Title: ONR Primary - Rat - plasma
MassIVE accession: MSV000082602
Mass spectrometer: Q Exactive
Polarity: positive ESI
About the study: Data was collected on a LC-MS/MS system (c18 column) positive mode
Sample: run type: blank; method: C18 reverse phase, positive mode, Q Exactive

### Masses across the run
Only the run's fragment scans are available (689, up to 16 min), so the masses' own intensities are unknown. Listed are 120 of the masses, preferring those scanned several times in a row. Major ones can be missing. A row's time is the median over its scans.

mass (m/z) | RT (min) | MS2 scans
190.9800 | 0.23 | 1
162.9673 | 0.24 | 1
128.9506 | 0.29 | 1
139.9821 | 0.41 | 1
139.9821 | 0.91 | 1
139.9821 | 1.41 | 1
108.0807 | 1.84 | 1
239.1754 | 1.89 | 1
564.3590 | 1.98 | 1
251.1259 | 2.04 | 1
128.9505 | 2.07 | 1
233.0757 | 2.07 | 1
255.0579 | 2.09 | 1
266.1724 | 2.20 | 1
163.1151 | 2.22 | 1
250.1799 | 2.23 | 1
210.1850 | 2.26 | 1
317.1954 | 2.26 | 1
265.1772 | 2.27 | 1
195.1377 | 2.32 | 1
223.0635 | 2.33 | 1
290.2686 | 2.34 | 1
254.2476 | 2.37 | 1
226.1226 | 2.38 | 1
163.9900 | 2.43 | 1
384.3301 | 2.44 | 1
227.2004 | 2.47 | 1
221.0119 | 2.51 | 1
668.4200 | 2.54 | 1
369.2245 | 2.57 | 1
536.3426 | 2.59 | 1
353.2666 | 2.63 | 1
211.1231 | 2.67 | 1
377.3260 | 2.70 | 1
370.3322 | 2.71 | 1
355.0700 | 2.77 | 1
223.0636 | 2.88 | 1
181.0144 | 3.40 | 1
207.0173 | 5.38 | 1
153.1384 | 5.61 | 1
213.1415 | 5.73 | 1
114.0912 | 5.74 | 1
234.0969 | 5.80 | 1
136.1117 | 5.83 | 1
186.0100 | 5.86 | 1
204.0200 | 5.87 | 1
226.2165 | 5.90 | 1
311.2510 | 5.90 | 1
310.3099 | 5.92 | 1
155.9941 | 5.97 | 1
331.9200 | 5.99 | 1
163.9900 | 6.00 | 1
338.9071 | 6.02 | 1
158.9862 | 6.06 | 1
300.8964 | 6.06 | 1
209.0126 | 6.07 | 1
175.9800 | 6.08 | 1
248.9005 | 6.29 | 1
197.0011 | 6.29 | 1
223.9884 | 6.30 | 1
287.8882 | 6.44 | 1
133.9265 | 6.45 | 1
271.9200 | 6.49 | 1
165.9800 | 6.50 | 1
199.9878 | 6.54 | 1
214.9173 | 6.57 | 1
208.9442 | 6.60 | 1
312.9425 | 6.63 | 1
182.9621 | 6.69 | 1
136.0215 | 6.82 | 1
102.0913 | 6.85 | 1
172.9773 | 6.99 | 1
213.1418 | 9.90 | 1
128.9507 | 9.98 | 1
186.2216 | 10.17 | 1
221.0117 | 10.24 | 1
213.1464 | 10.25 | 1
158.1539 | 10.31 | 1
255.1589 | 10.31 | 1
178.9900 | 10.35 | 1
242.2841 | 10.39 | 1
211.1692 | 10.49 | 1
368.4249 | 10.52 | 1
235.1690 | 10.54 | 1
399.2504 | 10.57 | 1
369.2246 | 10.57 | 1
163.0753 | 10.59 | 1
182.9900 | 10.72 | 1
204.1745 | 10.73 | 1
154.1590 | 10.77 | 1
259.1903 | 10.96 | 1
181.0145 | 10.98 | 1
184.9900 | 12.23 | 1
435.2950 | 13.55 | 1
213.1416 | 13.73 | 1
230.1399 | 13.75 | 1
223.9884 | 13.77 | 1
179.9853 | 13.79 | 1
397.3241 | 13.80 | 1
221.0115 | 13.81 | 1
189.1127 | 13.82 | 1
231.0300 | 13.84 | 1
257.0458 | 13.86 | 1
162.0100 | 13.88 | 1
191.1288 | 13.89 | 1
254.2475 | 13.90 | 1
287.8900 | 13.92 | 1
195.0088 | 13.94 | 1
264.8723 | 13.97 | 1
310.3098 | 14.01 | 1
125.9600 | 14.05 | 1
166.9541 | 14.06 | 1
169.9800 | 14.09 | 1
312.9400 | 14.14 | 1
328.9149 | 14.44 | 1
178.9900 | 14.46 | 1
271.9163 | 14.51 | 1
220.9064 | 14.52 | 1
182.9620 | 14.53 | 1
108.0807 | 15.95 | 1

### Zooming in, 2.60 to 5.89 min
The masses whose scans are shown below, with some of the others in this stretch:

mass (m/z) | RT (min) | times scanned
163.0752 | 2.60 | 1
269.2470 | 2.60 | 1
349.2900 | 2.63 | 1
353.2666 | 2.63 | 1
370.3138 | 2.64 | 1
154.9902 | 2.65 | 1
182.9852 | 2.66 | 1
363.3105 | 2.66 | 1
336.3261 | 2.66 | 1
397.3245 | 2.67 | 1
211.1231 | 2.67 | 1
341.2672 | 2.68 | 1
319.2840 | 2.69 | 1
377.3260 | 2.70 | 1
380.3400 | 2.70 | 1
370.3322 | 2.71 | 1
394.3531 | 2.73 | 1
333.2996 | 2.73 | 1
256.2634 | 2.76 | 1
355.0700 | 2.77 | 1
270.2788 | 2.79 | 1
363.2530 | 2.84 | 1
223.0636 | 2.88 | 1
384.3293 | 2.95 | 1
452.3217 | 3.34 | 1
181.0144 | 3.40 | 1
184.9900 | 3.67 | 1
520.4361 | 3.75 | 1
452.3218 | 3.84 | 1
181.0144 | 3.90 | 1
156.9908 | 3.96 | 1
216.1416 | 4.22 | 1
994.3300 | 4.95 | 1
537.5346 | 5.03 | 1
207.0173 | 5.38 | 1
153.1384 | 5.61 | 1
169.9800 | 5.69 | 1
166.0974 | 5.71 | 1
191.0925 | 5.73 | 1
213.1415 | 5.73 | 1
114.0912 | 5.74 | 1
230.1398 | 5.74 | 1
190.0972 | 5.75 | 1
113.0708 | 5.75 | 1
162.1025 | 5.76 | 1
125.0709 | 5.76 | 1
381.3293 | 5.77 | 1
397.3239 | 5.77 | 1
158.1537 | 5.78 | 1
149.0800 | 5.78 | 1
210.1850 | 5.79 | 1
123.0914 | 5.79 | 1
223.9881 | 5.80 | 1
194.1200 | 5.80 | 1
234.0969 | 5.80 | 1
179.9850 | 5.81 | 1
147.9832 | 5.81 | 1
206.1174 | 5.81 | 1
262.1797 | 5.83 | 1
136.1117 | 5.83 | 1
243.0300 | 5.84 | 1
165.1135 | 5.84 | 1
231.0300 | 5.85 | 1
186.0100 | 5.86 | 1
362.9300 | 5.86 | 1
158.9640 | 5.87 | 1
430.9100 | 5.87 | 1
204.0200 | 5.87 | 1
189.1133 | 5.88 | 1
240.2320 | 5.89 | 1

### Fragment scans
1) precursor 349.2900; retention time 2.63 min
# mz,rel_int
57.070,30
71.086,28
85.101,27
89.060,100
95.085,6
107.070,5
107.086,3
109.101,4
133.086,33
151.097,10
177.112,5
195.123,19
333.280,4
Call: No annotation.

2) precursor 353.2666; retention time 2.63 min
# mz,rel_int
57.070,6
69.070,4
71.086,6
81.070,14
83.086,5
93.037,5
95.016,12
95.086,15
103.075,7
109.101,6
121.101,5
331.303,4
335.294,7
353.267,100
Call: Unassigned.

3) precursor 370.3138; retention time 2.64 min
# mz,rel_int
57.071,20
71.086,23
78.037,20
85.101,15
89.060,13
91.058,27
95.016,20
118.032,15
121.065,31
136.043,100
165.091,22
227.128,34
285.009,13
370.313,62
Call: Unassigned.

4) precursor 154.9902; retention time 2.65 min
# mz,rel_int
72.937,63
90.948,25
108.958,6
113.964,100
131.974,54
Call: Likely inorganic or metal-containing ion.

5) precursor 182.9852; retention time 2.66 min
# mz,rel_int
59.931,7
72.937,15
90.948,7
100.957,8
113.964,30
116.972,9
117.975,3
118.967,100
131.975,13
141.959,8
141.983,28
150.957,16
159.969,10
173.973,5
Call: Likely inorganic or metal-containing ion.

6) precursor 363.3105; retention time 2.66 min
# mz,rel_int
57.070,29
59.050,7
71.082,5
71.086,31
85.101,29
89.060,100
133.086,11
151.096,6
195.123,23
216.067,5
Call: Formula C20H42O5, ion [M+H]+. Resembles 3,6,9,12-Tetraoxatetracosan-1-ol (CCCCCCCCCCCCOCCOCCOCCOCCO) but not peak for peak; possibly an isomer. Chain, branch and double-bond positions are not determined.
Assigned peaks: 195.123 C8H19O5+ loss of C12H24; 151.096 C6H15O4+; 85.101 C6H13+; 71.086 C5H11+; 57.070 C4H9+

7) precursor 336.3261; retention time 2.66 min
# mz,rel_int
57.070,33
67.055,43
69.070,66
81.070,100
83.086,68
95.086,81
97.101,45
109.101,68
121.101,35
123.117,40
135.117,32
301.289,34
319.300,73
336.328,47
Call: Tentatively the lipid FA 22:2 amide (C22H41NO, [M+H]+).
Assigned peaks: 336.328 C22H42NO+ (precursor); 319.300 C22H39O+ loss of NH3; 301.289 C22H37+ loss of H2O + NH3; 135.117 C10H15+; 123.117 C9H15+; 121.101 C9H13+; 109.101 C8H13+; 97.101 C7H13+; 95.086 C7H11+; 83.086 C6H11+; 81.070 C6H9+; 69.070 C5H9+; 67.055 C5H7+; 57.070 C4H9+

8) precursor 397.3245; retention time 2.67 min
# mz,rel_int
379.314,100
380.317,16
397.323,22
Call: Neutral losses: H2O to 379.314. Formula candidates: C23H45N2OS+, score 0.28.

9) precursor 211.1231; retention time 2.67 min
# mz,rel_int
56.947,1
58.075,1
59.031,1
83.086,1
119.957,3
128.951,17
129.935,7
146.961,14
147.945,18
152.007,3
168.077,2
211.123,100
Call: No annotation.

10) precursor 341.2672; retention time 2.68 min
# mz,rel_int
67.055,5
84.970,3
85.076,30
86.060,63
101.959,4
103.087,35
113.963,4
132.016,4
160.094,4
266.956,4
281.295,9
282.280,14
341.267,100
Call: Composition C18H38NaO4+; not identified further. This ion alone may not settle the call. Some main peaks are unassigned, so the spectrum may be mixed.

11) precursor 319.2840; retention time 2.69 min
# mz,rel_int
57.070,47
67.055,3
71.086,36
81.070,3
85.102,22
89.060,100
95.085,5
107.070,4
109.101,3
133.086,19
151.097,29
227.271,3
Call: Level 2: Triethylene Glycol Monododecyl Ether | C18H38O4 | [M+H]+ | CCCCCCCCCCCCOCCOCCOCCO The spectrum does not place double bonds or branches.
Assigned peaks: 151.097 C6H15O4+ loss of C12H24; 107.070 C4H11O3+; 85.102 C6H13+; 71.086 C5H11+; 57.070 C4H9+

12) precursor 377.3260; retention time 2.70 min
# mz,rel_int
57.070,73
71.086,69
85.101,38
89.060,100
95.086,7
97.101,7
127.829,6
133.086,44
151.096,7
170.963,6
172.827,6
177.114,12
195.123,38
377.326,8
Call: [M+H]+ of C21H44O5; a weak lead is 2-[2-[2-(2-tridecoxyethoxy)ethoxy]ethoxy]ethanol, CCCCCCCCCCCCCOCCOCCOCCOCCO or something close to it. Likely class: Organooxygen compounds.
Assigned peaks: 377.326 C21H45O5+ (precursor); 195.123 C8H19O5+ loss of C13H26; 151.096 C6H15O4+; 97.101 C7H13+; 95.086 C7H11+; 85.101 C6H13+; 71.086 C5H11+; 57.070 C4H9+
Structure candidates for C21H44O5 [M+H]+, most likely first: 2-[2-[2-(2-tridecoxyethoxy)ethoxy]ethoxy]ethanol, CCCCCCCCCCCCCOCCOCCOCCOCCO, p=46%; other, p=54%

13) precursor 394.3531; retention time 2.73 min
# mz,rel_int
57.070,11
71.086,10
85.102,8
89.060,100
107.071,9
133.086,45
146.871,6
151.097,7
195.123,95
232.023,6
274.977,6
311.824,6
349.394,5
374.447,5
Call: Elutes with scan 12, and together they fit one molecule, C21H44O5, as [M+H]+ there and [M+NH4]+ here. So this ion is probably C21H48NO5+.
Assigned peaks: 195.123 C8H19O5+ loss of C13H29N; 151.097 C6H15O4+; 107.071 C4H11O3+; 85.102 C6H13+; 71.086 C5H11+; 57.070 C4H9+

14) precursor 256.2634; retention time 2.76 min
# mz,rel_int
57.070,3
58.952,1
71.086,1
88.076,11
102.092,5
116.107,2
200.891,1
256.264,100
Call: [M+H]+ of C16H33NO; probably Palmitamide, CCCCCCCCCCCCCCCC(N)=O or a near isomer. Likely class: Fatty Acyls.
Assigned peaks: 256.264 C16H34NO+ (precursor); 116.107 C6H14NO+ loss of C10H20; 102.092 C5H12NO+ loss of C11H22; 88.076 C4H10NO+ loss of C12H24; 71.086 C5H11+ loss of C11H23NO; 57.070 C4H9+ loss of C12H25NO

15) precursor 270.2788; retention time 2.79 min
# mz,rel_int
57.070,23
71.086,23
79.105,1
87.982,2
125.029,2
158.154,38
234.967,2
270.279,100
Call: Ion C17H36NO+, likely [M+H]+ of C17H35NO; structure open.
Assigned peaks: 270.279 C17H36NO+ (precursor); 158.154 C9H20NO+ loss of C8H16; 71.086 C5H11+ loss of C12H25NO; 57.070 C4H9+
Structure candidates for C17H35NO [M+H]+, most likely first: N,N-bis(2-ethylhexyl)formamide, CCCCC(CC)CN(C=O)CC(CC)CCCC, p=15%; N,N-dioctylformamide, CCCCCCCCN(C=O)CCCCCCCC, p=6%; N-octylnonanamide, CCCCCCCCNC(=O)CCCCCCCC, p=4%; other, p=75%

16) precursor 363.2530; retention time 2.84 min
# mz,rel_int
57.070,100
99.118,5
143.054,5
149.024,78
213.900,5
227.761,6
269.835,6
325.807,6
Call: [M+H]+ of C22H34O4; a weak lead is Diheptyl phthalate, CCCCCCCOC(=O)c1ccccc1C(=O)OCCCCCCC or something close to it. Likely class: Benzene and substituted derivatives.
Assigned peaks: 149.024 C8H5O3+; 99.118 C7H15+; 57.070 C4H9+

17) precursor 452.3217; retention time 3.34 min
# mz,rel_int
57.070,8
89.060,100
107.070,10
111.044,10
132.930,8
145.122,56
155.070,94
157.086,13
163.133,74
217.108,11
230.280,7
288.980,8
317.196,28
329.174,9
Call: Bis[2-(2-butoxyethoxy)ethyl] hexandioate, CCCCOCCOCCOC(=O)CCCCC(=O)OCCOCCOCCCC or a close isomer (C22H42O8, [M+NH4]+).
Assigned peaks: 217.108 C10H17O5+; 163.133 C8H19O3+; 157.086 C8H13O3+; 155.070 C8H11O3+; 145.122 C8H17O2+; 111.044 C6H7O2+; 107.070 C4H11O3+; 89.060 C4H9O2+; 57.070 C4H9+
Structure candidates for C22H42O8 [M+NH4]+, most likely first: Bis[2-(2-butoxyethoxy)ethyl] hexandioate, CCCCOCCOCCOC(=O)CCCCC(=O)OCCOCCOCCCC, p=34%; bis[2-(2-butoxyethoxy)ethyl] 2-propylpropanedioate, CCCCOCCOCCOC(=O)C(CCC)C(=O)OCCOCCOCCCC, p=3%; other, p=63%

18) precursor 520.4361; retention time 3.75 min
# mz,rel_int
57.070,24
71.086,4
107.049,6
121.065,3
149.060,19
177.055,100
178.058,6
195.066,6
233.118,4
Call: Ion C32H58NO4+, likely [M+NH4]+ of C32H54O4; structure open.
Assigned peaks: 233.118 C14H17O3+; 195.066 C10H11O4+; 177.055 C10H9O3+; 149.060 C9H9O2+; 107.049 C7H7O+; 57.070 C4H9+

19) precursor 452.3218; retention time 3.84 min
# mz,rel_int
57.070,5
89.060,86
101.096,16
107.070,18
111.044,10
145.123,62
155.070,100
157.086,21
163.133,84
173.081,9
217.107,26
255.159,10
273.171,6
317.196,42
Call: Bis[2-(2-butoxyethoxy)ethyl] hexandioate, CCCCOCCOCCOC(=O)CCCCC(=O)OCCOCCOCCCC or a close isomer (C22H42O8, [M+NH4]+).
Assigned peaks: 217.107 C10H17O5+; 173.081 C8H13O4+; 163.133 C8H19O3+; 157.086 C8H13O3+; 155.070 C8H11O3+; 145.123 C8H17O2+; 111.044 C6H7O2+; 107.070 C4H11O3+; 101.096 C6H13O+; 89.060 C4H9O2+; 57.070 C4H9+
Structure candidates for C22H42O8 [M+NH4]+, most likely first: Bis[2-(2-butoxyethoxy)ethyl] hexandioate, CCCCOCCOCCOC(=O)CCCCC(=O)OCCOCCOCCCC, p=35%; bis[2-(2-butoxyethoxy)ethyl] 2-propylpropanedioate, CCCCOCCOCCOC(=O)C(CCC)C(=O)OCCOCCOCCCC, p=3%; other, p=62%

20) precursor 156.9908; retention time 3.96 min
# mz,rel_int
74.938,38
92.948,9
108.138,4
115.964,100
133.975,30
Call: Likely inorganic or metal-containing ion.

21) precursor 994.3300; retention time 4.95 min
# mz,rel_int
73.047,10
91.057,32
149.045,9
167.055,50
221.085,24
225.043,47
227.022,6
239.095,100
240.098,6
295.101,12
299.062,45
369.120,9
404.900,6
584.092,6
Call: Likely siloxane background ion.

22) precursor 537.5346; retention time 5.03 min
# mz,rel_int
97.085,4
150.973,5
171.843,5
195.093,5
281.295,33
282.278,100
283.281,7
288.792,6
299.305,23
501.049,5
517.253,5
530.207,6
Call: Ion C34H69N2O2+, likely [M+H]+ of C34H68N2O2; structure open. Likely class: Fatty Acyls.
Assigned peaks: 299.305 C18H39N2O+; 282.278 C18H36NO+; 281.295 C18H37N2+
Structure candidates for C34H68N2O2 [M+H]+, most likely first: N-[2-(hexadecanoylamino)ethyl]hexadecanamide, CCCCCCCCCCCCCCCC(=O)NCCNC(=O)CCCCCCCCCCCCCCC, p=58%; other, p=42%

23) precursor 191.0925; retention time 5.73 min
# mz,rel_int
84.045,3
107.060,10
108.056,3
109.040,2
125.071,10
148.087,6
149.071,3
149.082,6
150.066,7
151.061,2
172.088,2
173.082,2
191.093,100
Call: Composition C9H11N4O+; not identified further.
Assigned peaks: 191.093 C9H11N4O+ (precursor); 173.082 C9H9N4+ loss of H2O; 151.061 C6H7N4O+ loss of C3H4; 150.066 C7H8N3O+ loss of C2H3N; 149.082 C7H9N4+ loss of C2H2O; 149.071 C8H9N2O+ loss of CH2N2; 148.087 C8H10N3+ loss of HNCO; 125.071 C6H9N2O+ loss of C3H2N2; 109.040 C5H5N2O+ loss of C4H6N2; 108.056 C5H6N3+ loss of C4H5NO; 107.060 C6H7N2+ loss of C3H4N2O; 84.045 C4H6NO+ loss of C5H5N3

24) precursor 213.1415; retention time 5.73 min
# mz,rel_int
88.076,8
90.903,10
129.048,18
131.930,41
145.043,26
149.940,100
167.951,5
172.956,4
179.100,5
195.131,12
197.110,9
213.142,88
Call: Neutral losses: H2O to 195.131.

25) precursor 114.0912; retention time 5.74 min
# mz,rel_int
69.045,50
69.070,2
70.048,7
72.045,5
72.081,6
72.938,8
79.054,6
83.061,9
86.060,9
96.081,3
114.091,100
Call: Composition C6H12NO+; not identified further.

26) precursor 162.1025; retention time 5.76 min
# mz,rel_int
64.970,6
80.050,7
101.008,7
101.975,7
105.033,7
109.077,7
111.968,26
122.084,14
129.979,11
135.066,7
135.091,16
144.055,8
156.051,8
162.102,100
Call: Best ion formula, uncertain: C9H12N3+. Possibly formed in the source.

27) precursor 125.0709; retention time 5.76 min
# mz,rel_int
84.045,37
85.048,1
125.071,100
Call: Composition C6H9N2O+; not identified further.
Assigned peaks: 125.071 C6H9N2O+ (precursor); 84.045 C4H6NO+ loss of C2H3N

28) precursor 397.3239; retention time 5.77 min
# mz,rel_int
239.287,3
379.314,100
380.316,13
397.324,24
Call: Neutral losses: H2O to 379.314. Formula candidates: C23H45N2OS+, score 0.20.

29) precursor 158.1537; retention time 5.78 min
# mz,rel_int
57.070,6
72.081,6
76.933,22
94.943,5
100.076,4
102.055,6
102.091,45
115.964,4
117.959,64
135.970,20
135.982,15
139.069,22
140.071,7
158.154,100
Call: Ion C9H20NO+, likely [M+H]+ of C9H19NO; structure open.

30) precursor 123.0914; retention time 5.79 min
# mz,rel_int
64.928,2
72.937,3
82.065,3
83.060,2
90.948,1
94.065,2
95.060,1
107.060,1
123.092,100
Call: Composition C7H11N2+; not identified further.
Assigned peaks: 123.092 C7H11N2+ (precursor); 107.060 C6H7N2+ loss of CH4; 95.060 C5H7N2+ loss of C2H4; 94.065 C6H8N+ loss of CH3N; 83.060 C4H7N2+ loss of C3H4; 82.065 C5H8N+ loss of C2H3N

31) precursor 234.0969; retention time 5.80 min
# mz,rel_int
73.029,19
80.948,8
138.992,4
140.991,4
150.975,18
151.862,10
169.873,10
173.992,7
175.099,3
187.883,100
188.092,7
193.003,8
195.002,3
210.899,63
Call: Best ion formula, uncertain: C9H16NO6+. This spectrum alone may not be enough to confirm it. Some main peaks are unassigned, so the spectrum may be mixed.

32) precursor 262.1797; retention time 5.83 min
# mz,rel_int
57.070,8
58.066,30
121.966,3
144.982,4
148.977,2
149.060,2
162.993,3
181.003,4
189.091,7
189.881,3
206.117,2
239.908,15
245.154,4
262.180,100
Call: Composition C16H24NO2+; not identified further.
Assigned peaks: 262.180 C16H24NO2+ (precursor); 245.154 C16H21O2+ loss of NH3; 206.117 C12H16NO2+ loss of C4H8; 189.091 C12H13O2+ loss of C4H11N; 149.060 C9H9O2+ loss of C7H15N; 58.066 C3H8N+; 57.070 C4H9+

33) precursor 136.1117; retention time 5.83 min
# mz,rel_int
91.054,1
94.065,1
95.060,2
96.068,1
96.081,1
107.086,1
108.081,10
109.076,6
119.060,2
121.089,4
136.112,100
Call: Composition C9H14N+; not identified further.
Assigned peaks: 136.112 C9H14N+ (precursor); 121.089 C8H11N+•; 108.081 C7H10N+ loss of C2H4; 107.086 C8H11+ loss of CH3N; 96.081 C6H10N+ loss of C3H4; 94.065 C6H8N+ loss of C3H6; 91.054 C7H7+ loss of C2H7N

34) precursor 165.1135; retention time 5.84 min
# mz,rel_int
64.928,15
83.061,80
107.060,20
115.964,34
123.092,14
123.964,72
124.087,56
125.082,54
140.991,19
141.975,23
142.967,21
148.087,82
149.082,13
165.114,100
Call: Composition C8H13N4+; not identified further. This ion alone may not settle the call.
Assigned peaks: 165.114 C8H13N4+ (precursor); 149.082 C7H9N4+ loss of CH4; 148.087 C8H10N3+ loss of NH3; 125.082 C5H9N4+ loss of C3H4; 124.087 C6H10N3+ loss of C2H3N; 123.092 C7H11N2+ loss of CH2N2; 107.060 C6H7N2+ loss of C2H6N2; 83.061 C4H7N2+ loss of C4H6N2

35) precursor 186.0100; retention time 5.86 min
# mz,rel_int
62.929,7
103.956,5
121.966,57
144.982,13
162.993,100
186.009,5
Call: Likely inorganic or metal-containing ion.

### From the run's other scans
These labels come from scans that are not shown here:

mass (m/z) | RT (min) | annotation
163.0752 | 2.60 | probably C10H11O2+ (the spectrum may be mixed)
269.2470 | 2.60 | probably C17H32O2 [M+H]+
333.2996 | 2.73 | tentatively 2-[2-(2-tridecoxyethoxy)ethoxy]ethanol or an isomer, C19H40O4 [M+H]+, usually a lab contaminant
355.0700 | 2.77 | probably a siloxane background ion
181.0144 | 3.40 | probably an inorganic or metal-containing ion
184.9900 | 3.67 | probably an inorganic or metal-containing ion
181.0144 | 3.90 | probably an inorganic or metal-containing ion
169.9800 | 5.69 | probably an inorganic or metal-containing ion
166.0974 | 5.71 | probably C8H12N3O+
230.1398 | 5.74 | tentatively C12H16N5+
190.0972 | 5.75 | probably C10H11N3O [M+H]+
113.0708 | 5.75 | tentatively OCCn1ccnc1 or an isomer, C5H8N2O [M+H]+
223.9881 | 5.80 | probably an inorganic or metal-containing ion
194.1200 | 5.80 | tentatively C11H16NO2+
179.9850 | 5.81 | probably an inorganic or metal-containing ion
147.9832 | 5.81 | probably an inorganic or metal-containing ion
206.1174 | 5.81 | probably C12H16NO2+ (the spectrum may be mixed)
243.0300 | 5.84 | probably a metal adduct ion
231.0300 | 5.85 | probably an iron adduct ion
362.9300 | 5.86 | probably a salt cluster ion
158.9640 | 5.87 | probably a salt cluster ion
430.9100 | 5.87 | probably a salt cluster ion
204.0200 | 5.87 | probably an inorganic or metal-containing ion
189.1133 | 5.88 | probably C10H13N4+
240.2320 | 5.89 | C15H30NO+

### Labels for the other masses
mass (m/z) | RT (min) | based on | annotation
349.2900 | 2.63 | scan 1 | unknown
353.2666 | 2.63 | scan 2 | unknown
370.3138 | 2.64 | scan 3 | unknown
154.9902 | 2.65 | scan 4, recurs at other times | probably an inorganic or metal-containing ion (perhaps background, or a peak's tail)
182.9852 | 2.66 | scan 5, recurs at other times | probably an inorganic or metal-containing ion (perhaps background, or a peak's tail)
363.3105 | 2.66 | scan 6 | tentatively 3,6,9,12-Tetraoxatetracosan-1-ol or an isomer, C20H42O5 [M+H]+, usually a lab contaminant
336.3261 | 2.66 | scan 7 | tentatively FA 22:2 amide, C22H41NO [M+H]+, usually a lab contaminant
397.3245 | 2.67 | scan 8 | unknown
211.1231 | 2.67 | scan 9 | unknown
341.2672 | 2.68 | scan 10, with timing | probably [M+Na]+ of the molecule that gives 319.2840 (putatively Triethylene Glycol Monododecyl Ether or an isomer), usually a lab contaminant
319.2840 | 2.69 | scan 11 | putatively Triethylene Glycol Monododecyl Ether or an isomer, C18H38O4 [M+H]+, usually a lab contaminant
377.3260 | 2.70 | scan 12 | tentatively 2-[2-[2-(2-tridecoxyethoxy)ethoxy]ethoxy]ethanol or an isomer, C21H44O5 [M+H]+, usually a lab contaminant
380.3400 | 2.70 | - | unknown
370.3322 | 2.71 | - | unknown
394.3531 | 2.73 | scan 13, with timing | probably [M+NH4]+ of the molecule that gives 377.3260 (C21H44O5), usually a lab contaminant
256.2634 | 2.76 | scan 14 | likely Palmitamide or an isomer, C16H33NO [M+H]+, usually a lab contaminant
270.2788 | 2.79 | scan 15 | probably C17H35NO [M+H]+
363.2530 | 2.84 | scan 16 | tentatively Diheptyl phthalate or an isomer, C22H34O4 [M+H]+, usually a lab contaminant
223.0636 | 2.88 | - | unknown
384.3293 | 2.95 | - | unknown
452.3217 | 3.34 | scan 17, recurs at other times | Bis[2-(2-butoxyethoxy)ethyl] hexandioate or an isomer, C22H42O8 [M+NH4]+, usually a lab contaminant (perhaps background, or a peak's tail)
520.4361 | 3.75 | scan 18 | probably C32H54O4 [M+NH4]+
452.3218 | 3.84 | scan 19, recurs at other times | Bis[2-(2-butoxyethoxy)ethyl] hexandioate or an isomer, C22H42O8 [M+NH4]+, usually a lab contaminant (perhaps background, or a peak's tail)
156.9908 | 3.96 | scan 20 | probably an inorganic or metal-containing ion
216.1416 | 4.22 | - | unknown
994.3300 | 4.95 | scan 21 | probably a siloxane background ion
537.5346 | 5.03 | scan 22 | probably C34H68N2O2 [M+H]+
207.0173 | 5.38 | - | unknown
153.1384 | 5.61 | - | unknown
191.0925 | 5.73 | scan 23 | C9H11N4O+
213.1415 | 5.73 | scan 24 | unknown
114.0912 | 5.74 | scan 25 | probably C6H12NO+
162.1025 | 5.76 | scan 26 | tentatively C9H12N3+
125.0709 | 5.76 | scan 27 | C6H9N2O+
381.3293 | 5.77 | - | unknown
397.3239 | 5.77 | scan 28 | unknown
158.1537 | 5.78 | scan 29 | probably C9H19NO [M+H]+
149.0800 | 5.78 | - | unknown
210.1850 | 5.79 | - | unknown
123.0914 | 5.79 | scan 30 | C7H11N2+
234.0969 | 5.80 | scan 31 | tentatively C9H16NO6+ (the spectrum may be mixed)
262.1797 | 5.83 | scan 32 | C16H24NO2+
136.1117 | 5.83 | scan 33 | C9H14N+
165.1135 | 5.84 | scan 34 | probably C8H13N4+
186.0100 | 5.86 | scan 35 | probably an inorganic or metal-containing ion

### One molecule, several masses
- At 2.69 min, 2 masses probably come from one molecule, putatively Triethylene Glycol Monododecyl Ether or an isomer (C18H38O4), usually a lab contaminant: 319.2840 [M+H]+ and 341.2672 [M+Na]+.
- At 2.70 min, 2 masses probably come from one molecule, tentatively 2-[2-[2-(2-tridecoxyethoxy)ethoxy]ethoxy]ethanol or an isomer (C21H44O5), usually a lab contaminant: 377.3260 [M+H]+ and 394.3531 [M+NH4]+.